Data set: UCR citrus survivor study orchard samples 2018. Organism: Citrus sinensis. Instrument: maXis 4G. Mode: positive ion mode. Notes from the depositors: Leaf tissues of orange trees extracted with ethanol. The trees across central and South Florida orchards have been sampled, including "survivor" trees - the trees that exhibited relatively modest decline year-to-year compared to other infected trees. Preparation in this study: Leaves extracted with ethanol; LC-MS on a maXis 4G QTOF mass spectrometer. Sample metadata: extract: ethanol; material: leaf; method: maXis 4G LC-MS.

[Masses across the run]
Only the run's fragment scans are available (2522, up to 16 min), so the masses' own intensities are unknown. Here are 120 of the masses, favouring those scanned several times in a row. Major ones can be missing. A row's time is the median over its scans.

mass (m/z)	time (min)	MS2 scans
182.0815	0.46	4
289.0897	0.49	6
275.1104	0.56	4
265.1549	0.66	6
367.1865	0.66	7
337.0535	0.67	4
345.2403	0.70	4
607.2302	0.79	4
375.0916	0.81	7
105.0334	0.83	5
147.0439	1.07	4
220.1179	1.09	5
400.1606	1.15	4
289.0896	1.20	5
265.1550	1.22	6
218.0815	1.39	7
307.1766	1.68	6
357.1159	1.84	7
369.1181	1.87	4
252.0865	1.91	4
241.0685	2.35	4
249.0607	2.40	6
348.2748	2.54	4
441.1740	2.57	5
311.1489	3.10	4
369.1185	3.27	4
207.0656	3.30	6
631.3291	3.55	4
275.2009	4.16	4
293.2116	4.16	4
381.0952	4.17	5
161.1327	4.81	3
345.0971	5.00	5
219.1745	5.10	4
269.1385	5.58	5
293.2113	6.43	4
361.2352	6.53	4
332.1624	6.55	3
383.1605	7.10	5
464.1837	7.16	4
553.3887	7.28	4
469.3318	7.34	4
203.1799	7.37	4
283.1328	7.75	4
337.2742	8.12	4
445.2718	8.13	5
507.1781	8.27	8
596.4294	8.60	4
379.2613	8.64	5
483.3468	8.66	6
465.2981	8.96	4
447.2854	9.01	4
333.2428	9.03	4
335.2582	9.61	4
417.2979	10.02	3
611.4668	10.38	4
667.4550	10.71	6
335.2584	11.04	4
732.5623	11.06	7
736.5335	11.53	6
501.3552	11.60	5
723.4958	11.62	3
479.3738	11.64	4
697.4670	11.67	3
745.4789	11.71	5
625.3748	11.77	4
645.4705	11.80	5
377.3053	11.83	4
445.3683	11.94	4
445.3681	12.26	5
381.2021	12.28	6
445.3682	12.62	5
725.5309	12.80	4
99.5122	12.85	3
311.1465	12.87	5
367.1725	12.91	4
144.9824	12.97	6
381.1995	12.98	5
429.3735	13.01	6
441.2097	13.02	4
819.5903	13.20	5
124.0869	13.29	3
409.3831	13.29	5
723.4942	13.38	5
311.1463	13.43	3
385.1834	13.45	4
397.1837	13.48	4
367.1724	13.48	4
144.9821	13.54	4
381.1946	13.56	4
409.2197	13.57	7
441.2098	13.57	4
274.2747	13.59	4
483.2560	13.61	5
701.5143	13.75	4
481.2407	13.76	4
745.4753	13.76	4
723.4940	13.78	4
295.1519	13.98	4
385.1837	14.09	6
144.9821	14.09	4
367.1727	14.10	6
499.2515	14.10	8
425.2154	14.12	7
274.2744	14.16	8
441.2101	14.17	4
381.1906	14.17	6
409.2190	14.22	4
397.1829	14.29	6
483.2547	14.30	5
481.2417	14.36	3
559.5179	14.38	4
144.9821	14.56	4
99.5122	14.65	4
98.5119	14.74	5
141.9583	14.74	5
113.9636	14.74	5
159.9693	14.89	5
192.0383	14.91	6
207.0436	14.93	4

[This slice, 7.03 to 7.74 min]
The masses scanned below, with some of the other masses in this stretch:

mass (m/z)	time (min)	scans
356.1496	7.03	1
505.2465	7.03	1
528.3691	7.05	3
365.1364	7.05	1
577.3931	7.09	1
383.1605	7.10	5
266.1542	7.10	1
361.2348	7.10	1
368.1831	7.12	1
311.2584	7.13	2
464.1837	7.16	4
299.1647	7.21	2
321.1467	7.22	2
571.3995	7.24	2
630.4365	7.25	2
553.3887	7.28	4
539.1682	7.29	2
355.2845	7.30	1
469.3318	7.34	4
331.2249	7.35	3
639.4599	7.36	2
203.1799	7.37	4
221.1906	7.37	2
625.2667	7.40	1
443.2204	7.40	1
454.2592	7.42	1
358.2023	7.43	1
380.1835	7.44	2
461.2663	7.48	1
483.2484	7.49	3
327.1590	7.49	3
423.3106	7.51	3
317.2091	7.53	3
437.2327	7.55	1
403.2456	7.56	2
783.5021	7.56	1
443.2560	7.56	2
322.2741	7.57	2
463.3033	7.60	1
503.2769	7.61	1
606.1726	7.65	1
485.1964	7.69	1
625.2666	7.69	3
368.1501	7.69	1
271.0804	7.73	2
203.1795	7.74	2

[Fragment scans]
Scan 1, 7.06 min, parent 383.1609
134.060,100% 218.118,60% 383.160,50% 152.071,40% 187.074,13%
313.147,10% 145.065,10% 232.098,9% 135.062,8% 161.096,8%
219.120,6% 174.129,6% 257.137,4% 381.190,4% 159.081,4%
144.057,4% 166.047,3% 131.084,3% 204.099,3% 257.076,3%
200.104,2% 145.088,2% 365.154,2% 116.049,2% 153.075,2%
C21H23N2O5+; most likely C21H22N2O5 as [M+H]+. No structure assigned.
Assigned peaks:
134.060 C8H8NO+
145.065 C10H9O+
152.071 C8H10NO2+
161.096 C11H13O+
218.118 C13H16NO2+ loss of C8H7NO3
383.160 C21H23N2O5+ precursor

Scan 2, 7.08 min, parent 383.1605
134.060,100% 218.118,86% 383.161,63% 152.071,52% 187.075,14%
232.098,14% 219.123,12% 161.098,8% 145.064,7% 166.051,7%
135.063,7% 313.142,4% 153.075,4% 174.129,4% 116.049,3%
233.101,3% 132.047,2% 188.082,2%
C21H23N2O5+; most likely C21H22N2O5 as [M+H]+. No structure assigned.
Assigned peaks:
134.060 C8H8NO+
145.064 C10H9O+
152.071 C8H10NO2+
166.051 C8H8NO3+
187.075 C12H11O2+ loss of C9H12N2O3
218.118 C13H16NO2+ loss of C8H7NO3
313.142 C19H21O4+ loss of C2H2N2O
383.161 C21H23N2O5+ precursor

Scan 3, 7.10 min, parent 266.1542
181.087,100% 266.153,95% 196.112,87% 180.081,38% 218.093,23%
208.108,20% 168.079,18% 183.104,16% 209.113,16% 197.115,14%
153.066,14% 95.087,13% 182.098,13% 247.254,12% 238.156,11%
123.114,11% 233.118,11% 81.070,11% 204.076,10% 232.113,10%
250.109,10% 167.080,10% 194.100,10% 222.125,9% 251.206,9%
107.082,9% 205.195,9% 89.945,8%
C18H20NO+; most likely C18H19NO as [M+H]+. No structure assigned.

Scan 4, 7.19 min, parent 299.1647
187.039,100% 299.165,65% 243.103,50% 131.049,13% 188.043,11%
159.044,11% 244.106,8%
Composition C19H23O3+; not identified further.
Assigned peaks:
131.049 C9H7O+ loss of C10H16O2
159.044 C10H7O2+ loss of C9H16O
187.039 C11H7O3+ loss of C8H16
243.103 C15H15O3+ loss of C4H8
299.165 C19H23O3+ precursor

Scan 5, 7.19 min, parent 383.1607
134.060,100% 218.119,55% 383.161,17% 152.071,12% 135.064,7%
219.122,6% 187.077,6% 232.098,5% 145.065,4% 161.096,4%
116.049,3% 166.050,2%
C21H23N2O5+; most likely C21H22N2O5 as [M+H]+. No structure assigned.
Assigned peaks:
134.060 C8H8NO+
152.071 C8H10NO2+
383.161 C21H23N2O5+ precursor

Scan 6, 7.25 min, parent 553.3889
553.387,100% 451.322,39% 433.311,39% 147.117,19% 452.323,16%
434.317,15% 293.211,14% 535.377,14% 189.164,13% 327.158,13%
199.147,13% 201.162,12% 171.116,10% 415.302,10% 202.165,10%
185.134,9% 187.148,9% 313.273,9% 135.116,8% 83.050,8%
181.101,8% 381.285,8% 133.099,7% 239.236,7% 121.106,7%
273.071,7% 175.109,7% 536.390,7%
Composition C35H53O5+; not identified further.
Assigned peaks:
135.116 C10H15+
147.117 C11H15+
171.116 C13H15+
181.101 C14H13+
187.148 C14H19+
189.164 C14H21+
293.211 C18H29O3+
313.273 C19H37O3+
327.158 C20H23O4+
433.311 C30H41O2+ loss of C5H12O3
434.317 C30H42O2+•
451.322 C30H43O3+ loss of C5H10O2
535.377 C35H51O4+ loss of H2O
553.387 C35H53O5+ precursor

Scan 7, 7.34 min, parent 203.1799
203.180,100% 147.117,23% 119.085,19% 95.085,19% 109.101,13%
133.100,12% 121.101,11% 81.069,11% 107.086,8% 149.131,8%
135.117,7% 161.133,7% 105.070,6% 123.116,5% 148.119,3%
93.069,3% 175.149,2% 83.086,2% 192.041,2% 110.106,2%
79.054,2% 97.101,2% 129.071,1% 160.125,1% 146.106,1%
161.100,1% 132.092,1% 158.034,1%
Composition C15H23+; not identified further.
Assigned peaks:
79.054 C6H7+ loss of C9H16
81.069 C6H9+ loss of C9H14
83.086 C6H11+ loss of C9H12
93.069 C7H9+ loss of C8H14
95.085 C7H11+ loss of C8H12
97.101 C7H13+ loss of C8H10
105.070 C8H9+ loss of C7H14
107.086 C8H11+ loss of C7H12
109.101 C8H13+ loss of C7H10
119.085 C9H11+ loss of C6H12
121.101 C9H13+ loss of C6H10
123.116 C9H15+ loss of C6H8
133.100 C10H13+ loss of C5H10
135.117 C10H15+ loss of C5H8
147.117 C11H15+ loss of C4H8
161.133 C12H17+ loss of C3H6
175.149 C13H19+ loss of C2H4
203.180 C15H23+ precursor

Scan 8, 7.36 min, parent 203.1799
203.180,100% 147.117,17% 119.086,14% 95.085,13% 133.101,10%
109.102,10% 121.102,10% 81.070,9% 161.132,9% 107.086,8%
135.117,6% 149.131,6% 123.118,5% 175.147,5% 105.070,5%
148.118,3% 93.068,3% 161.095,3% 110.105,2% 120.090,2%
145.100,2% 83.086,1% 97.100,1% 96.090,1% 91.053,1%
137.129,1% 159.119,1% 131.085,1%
Composition C15H23+; not identified further.
Assigned peaks:
81.070 C6H9+ loss of C9H14
83.086 C6H11+ loss of C9H12
95.085 C7H11+ loss of C8H12
97.100 C7H13+ loss of C8H10
105.070 C8H9+ loss of C7H14
107.086 C8H11+ loss of C7H12
109.102 C8H13+ loss of C7H10
119.086 C9H11+ loss of C6H12
121.102 C9H13+ loss of C6H10
123.118 C9H15+ loss of C6H8
131.085 C10H11+ loss of C5H12
133.101 C10H13+ loss of C5H10
135.117 C10H15+ loss of C5H8
147.117 C11H15+ loss of C4H8
161.132 C12H17+ loss of C3H6
203.180 C15H23+ precursor

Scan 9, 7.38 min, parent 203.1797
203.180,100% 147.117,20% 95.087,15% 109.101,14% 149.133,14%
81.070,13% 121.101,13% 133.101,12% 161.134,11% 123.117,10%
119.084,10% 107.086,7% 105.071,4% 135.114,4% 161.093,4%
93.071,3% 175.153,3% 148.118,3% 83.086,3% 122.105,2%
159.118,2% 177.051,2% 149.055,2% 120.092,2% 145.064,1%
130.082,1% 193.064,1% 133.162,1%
Composition C15H23+; not identified further.
Assigned peaks:
81.070 C6H9+ loss of C9H14
83.086 C6H11+ loss of C9H12
95.087 C7H11+ loss of C8H12
105.071 C8H9+ loss of C7H14
107.086 C8H11+ loss of C7H12
109.101 C8H13+ loss of C7H10
121.101 C9H13+ loss of C6H10
123.117 C9H15+ loss of C6H8
133.101 C10H13+ loss of C5H10
147.117 C11H15+ loss of C4H8
149.133 C11H17+ loss of C4H6
159.118 C12H15+ loss of C3H8
203.180 C15H23+ precursor

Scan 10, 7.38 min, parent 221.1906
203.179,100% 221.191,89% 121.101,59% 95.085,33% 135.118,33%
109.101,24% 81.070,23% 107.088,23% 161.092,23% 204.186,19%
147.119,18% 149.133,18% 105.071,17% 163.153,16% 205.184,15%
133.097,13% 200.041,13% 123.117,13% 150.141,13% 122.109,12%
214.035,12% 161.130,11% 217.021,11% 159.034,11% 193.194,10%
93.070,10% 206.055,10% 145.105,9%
Composition C15H25O+; not identified further.
Assigned peaks:
81.070 C6H9+ loss of C9H16O
93.070 C7H9+ loss of C8H16O
95.085 C7H11+ loss of C8H14O
105.071 C8H9+ loss of C7H16O
109.101 C8H13+ loss of C7H12O
121.101 C9H13+ loss of C6H12O
123.117 C9H15+ loss of C6H10O
135.118 C10H15+ loss of C5H10O
149.133 C11H17+ loss of C4H8O
193.194 C14H25+ loss of CO
203.179 C15H23+ loss of H2O
221.191 C15H25O+ precursor
Ranked candidates for C15H24O [M+H]+:
b-Caryophyllene oxide, C=C1CCC2OC2(C)CCC2C1CC2(C)C, p=12%
not listed, p=88%

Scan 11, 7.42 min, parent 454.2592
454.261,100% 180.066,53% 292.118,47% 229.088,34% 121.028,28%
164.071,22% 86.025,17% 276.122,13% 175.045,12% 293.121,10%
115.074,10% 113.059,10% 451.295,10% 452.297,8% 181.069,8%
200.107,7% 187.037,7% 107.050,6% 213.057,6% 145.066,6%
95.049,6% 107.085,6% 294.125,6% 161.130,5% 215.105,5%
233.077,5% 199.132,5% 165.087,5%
Ion formula probably C27H36NO5+.
Assigned peaks:
86.025 C3H4NO2+
95.049 C6H7O+
107.085 C8H11+
113.059 C6H9O2+
115.074 C6H11O2+
121.028 C7H5O2+
145.066 C10H9O+
164.071 C9H10NO2+
180.066 C9H10NO3+
199.132 C11H19O3+
200.107 C13H14NO+
229.088 C17H11N+•
276.122 C15H18NO4+ loss of C12H18O
292.118 C15H18NO5+ loss of C12H18
454.261 C27H36NO5+ precursor

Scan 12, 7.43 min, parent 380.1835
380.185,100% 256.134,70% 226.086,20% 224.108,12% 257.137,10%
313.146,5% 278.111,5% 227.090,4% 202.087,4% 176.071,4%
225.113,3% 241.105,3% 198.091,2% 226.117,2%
C21H27NNaO4+; most likely C21H27NO4 as [M+Na]+. No structure assigned. Class: Quinolines and derivatives.
Assigned peaks:
176.071 C10H10NO2+
202.087 C12H12NO2+ loss of C9H15NaO2
224.108 C15H14NO+ loss of C6H13NaO3
226.086 C14H12NO2+ loss of C7H15NaO2
256.134 C16H18NO2+ loss of C5H9NaO2
380.185 C21H27NNaO4+ precursor

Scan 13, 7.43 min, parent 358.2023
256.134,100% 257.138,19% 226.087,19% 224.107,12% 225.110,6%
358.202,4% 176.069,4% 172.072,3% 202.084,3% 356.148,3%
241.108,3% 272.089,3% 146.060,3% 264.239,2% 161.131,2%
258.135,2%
Comes out with scan 12, and the two masses fit one molecule, C21H27NO4, as [M+Na]+ there and [M+H]+ here. Going by this scan only: Formula candidates: C21H28NO4+ 0.67. If C21H28NO4+: fragments: 256.134 C16H18NO2+, 226.087 C14H12NO2+, 224.107 C15H14NO+. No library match.

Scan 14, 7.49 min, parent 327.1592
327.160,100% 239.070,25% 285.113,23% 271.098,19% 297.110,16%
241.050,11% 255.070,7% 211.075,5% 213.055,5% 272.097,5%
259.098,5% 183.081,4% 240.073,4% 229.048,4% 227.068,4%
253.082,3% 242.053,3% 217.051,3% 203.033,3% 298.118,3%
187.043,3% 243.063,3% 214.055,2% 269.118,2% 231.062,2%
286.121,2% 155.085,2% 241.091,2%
C20H23O4+; most likely C20H22O4 as [M+H]+. No structure assigned.
Assigned peaks:
155.085 C12H11+ loss of C8H12O4
183.081 C13H11O+ loss of C7H12O3
203.033 C11H7O4+ loss of C9H16
211.075 C14H11O2+ loss of C6H12O2
213.055 C13H9O3+ loss of C7H14O
239.070 C15H11O3+ loss of C5H12O
241.050 C14H9O4+ loss of C6H14
259.098 C15H15O4+ loss of C5H8
269.118 C17H17O3+ loss of C3H6O
271.098 C16H15O4+ loss of C4H8
285.113 C17H17O4+ loss of C3H6
327.160 C20H23O4+ precursor
Ranked candidates for C20H22O4 [M+H]+:
Dentatin, C=CC(C)(C)c1c2c(c(OC)c3ccc(=O)oc13)C=CC(C)(C)O2, p=29%
C=CC(C)(C)c1c(OC)c2c(c3ccc(=O)oc13)OC(C)(C)C=C2, p=17%
not listed, p=54%

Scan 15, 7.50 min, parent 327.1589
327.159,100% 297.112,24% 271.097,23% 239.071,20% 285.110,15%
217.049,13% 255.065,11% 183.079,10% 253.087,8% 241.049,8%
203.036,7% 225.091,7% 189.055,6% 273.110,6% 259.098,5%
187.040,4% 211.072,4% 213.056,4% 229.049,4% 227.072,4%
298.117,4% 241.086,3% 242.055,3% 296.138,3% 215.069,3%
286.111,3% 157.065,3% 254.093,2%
C20H23O4+; most likely C20H22O4 as [M+H]+. No structure assigned.
Assigned peaks:
157.065 C11H9O+ loss of C9H14O3
187.040 C11H7O3+ loss of C9H16O
189.055 C11H9O3+ loss of C9H14O
215.069 C13H11O3+ loss of C7H12O
217.049 C12H9O4+ loss of C8H14
225.091 C15H13O2+ loss of C5H10O2
239.071 C15H11O3+ loss of C5H12O
241.049 C14H9O4+ loss of C6H14
241.086 C15H13O3+ loss of C5H10O
253.087 C16H13O3+ loss of C4H10O
254.093 C16H14O3+•
255.065 C15H11O4+ loss of C5H12
271.097 C16H15O4+ loss of C4H8
297.112 C18H17O4+ loss of C2H6
327.159 C20H23O4+ precursor
Ranked candidates for C20H22O4 [M+H]+:
Dentatin, C=CC(C)(C)c1c2c(c(OC)c3ccc(=O)oc13)C=CC(C)(C)O2, p=29%
C=CC(C)(C)c1c(OC)c2c(c3ccc(=O)oc13)OC(C)(C)C=C2, p=17%
not listed, p=54%

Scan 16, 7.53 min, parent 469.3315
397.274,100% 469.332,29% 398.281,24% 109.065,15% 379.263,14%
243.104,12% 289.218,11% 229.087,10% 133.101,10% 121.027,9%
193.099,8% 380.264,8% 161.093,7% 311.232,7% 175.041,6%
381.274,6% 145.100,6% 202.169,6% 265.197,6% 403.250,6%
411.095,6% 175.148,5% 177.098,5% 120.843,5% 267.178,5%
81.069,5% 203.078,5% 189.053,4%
Composition C30H45O4+; not identified further.
Assigned peaks:
81.069 C6H9+
109.065 C7H9O+
133.101 C10H13+
145.100 C11H13+
175.148 C13H19+
229.087 C14H13O3+
379.263 C26H35O2+ loss of C4H10O2
397.274 C26H37O3+ loss of C4H8O
398.281 C26H38O3+•
469.332 C30H45O4+ precursor

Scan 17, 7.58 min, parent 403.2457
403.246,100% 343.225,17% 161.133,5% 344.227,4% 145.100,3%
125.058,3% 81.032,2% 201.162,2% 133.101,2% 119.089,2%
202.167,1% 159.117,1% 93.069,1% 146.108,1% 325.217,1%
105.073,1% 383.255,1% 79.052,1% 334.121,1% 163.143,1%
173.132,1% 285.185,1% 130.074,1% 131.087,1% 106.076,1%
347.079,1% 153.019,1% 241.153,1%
C22H36NaO5+; most likely C22H36O5 as [M+Na]+. No structure assigned. Class: Prenol lipids.
Assigned peaks:
81.032 C3H6NaO+
125.058 C5H10NaO2+
133.101 C10H13+
159.117 C12H15+
161.133 C12H17+
325.217 C22H29O2+
343.225 C20H32NaO3+ loss of C2H4O2
403.246 C22H36NaO5+ precursor

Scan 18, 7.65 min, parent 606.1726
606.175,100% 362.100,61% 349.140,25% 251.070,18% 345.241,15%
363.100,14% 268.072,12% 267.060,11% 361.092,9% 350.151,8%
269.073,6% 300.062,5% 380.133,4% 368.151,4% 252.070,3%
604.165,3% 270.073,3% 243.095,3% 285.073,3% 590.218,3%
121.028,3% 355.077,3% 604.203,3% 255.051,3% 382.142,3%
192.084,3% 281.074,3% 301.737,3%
[M+Na]+ of C33H29NO9; a weak lead is Cn1c2c(OC3c4c(ccc5ccc(=O)oc45)OC(C)(C)C3O)c(O)ccc2c(=O)c2c(O)cc3c(c21)C=CC(C)(C)O3 or something close to it. Class: Quinolines and derivatives.
Assigned peaks:
121.028 C7H5O2+
251.070 C16H11O3+
255.051 C11H11O7+
268.072 C16H12O4+•
270.073 C13H13NNaO4+
285.073 C14H14NaO5+
349.140 C20H22NaO4+
350.151 C23H21NNaO+
361.092 C18H17O8+
362.100 C19H17NNaO5+
368.151 C21H22NO5+
382.142 C23H21NNaO3+
606.175 C33H29NNaO9+ precursor
Ranked candidates for C33H29NO9 [M+Na]+:
Cn1c2c(OC3c4c(ccc5ccc(=O)oc45)OC(C)(C)C3O)c(O)ccc2c(=O)c2c(O)cc3c(c21)C=CC(C)(C)O3, p=17%
not listed, p=83%

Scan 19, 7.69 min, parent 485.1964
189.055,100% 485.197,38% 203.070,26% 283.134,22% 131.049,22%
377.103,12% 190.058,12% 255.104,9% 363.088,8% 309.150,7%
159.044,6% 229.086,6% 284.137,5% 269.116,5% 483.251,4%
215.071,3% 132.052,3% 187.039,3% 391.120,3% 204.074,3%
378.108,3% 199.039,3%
C30H29O6+; most likely C30H28O6 as [M+H]+. No structure assigned. Class: Coumarins and derivatives.
Assigned peaks:
131.049 C9H7O+
159.044 C10H7O2+
189.055 C11H9O3+
203.070 C12H11O3+
229.086 C14H13O3+
269.116 C17H17O3+
283.134 C18H19O3+
377.103 C22H17O6+ loss of C8H12
485.197 C30H29O6+ precursor
Ranked candidates for C30H28O6 [M+H]+:
Thamnosin, COc1cc2oc(=O)ccc2cc1C=CC1(C)CCC(C)=CC1c1cc2ccc(=O)oc2cc1OC, p=7%
C=C(C)C1C(c2c(OC)ccc3ccc(=O)oc23)C=C(C)CC1c1c(OC)ccc2ccc(=O)oc12, p=4%
COc1ccc2ccc(=O)oc2c1C=CC1(C)CCC(C)=CC1c1c(OC)ccc2ccc(=O)oc12, p=4%
not listed, p=85%

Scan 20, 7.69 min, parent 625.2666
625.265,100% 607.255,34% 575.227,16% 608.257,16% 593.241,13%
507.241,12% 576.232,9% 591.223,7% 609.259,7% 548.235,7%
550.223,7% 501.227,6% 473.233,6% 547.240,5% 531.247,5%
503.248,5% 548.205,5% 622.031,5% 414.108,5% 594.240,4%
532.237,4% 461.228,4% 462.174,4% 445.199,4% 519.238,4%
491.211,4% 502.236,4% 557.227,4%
Composition C35H37N4O7+; not identified further. Class: Tetrapyrroles and derivatives.
Assigned peaks:
414.108 C23H16N3O5+
462.174 C33H22N2O+•
532.237 C34H32N2O4+•
550.223 C34H32NO6+ loss of CH5N3O
557.227 C32H33N2O7+ loss of C3H4N2
591.223 C34H31N4O6+
593.241 C34H33N4O6+ loss of CH4O
607.255 C35H35N4O6+ loss of H2O
625.265 C35H37N4O7+ precursor

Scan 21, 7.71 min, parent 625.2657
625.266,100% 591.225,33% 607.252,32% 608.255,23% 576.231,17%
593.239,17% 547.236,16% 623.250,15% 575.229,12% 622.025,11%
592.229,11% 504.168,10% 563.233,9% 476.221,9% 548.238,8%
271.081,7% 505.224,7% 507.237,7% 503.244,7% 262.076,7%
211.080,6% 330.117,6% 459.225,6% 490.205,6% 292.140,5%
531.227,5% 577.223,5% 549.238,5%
Ion formula probably C35H37N4O7+. Class: Tetrapyrroles and derivatives.
Assigned peaks:
271.081 C12H15O7+
292.140 C12H22NO7+
330.117 C12H18N4O7+•
476.221 C32H30NO3+ loss of C3H7N3O4
504.168 C31H24N2O5+•
531.227 C34H31N2O4+ loss of CH6N2O3
548.238 C30H34N3O7+ loss of C5H3N
549.238 C34H33N2O5+ loss of CH4N2O2
575.229 C34H31N4O5+
577.223 C34H31N3O6+•
591.225 C34H31N4O6+
593.239 C34H33N4O6+ loss of CH4O
625.266 C35H37N4O7+ precursor

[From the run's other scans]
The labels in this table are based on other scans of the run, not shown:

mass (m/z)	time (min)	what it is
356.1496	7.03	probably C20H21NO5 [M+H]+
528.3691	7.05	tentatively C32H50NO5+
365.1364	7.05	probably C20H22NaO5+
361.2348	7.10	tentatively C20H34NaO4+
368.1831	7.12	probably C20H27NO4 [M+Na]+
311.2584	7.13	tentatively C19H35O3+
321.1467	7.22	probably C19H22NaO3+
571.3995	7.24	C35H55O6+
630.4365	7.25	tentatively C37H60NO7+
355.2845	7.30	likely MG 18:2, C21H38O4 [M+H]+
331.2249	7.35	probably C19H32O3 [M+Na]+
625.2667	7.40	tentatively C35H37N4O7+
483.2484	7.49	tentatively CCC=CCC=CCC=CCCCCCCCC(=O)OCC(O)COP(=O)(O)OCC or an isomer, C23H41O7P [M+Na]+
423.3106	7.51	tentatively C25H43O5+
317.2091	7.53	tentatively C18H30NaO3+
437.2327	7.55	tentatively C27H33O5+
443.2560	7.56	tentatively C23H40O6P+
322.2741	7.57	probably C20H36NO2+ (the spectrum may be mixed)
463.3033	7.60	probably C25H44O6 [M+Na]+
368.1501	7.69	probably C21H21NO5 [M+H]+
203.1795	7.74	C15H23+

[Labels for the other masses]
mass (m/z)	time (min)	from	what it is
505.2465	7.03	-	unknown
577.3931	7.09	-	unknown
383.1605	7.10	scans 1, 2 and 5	probably C21H22N2O5 [M+H]+
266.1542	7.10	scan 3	probably C18H19NO [M+H]+
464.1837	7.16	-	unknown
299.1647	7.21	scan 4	C19H23O3+
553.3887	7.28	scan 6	C35H53O5+
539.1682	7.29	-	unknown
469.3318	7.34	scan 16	C30H45O4+
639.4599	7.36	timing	probably [2M+Na]+ of the molecule that gives 331.2249 (C19H32O3)
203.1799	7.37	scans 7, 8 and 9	C15H23+
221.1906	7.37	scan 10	C15H25O+
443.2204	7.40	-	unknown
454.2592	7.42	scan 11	tentatively C27H36NO5+
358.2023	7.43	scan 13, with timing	probably [M+H]+ of the molecule that gives 380.1835 (C21H27NO4)
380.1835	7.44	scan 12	probably C21H27NO4 [M+Na]+
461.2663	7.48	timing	probably [M+H]+ of the molecule that gives 483.2484 (tentatively CCC=CCC=CCC=CCCCCCCCC(=O)OCC(O)COP(=O)(O)OCC or an isomer)
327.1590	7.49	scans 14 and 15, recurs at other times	probably C20H22O4 [M+H]+ (perhaps background, or a peak's tail)
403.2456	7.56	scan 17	probably C22H36O5 [M+Na]+
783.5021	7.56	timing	probably [2M+Na]+ of the molecule that gives 403.2456 (C22H36O5)
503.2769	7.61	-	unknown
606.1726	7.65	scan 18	tentatively Cn1c2c(OC3c4c(ccc5ccc(=O)oc45)OC(C)(C)C3O)c(O)ccc2c(=O)c2c(O)cc3c(c21)C=CC(C)(C)O3 or an isomer, C33H29NO9 [M+Na]+
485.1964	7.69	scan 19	probably C30H28O6 [M+H]+
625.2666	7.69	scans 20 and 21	C35H37N4O7+
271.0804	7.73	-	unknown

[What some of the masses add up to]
- At 7.35 min, 2 masses probably come from one molecule, C19H32O3: 331.2249 [M+Na]+ and 639.4599 [2M+Na]+.
- At 7.44 min, 2 masses probably come from one molecule, C21H27NO4: 380.1835 [M+Na]+ and 358.2023 [M+H]+.
- At 7.49 min, 2 masses probably come from one molecule, tentatively CCC=CCC=CCC=CCCCCCCCC(=O)OCC(O)COP(=O)(O)OCC or an isomer (C23H41O7P): 483.2484 [M+Na]+ and 461.2663 [M+H]+.
- At 7.56 min, 2 masses probably come from one molecule, C22H36O5: 403.2456 [M+Na]+ and 783.5021 [2M+Na]+.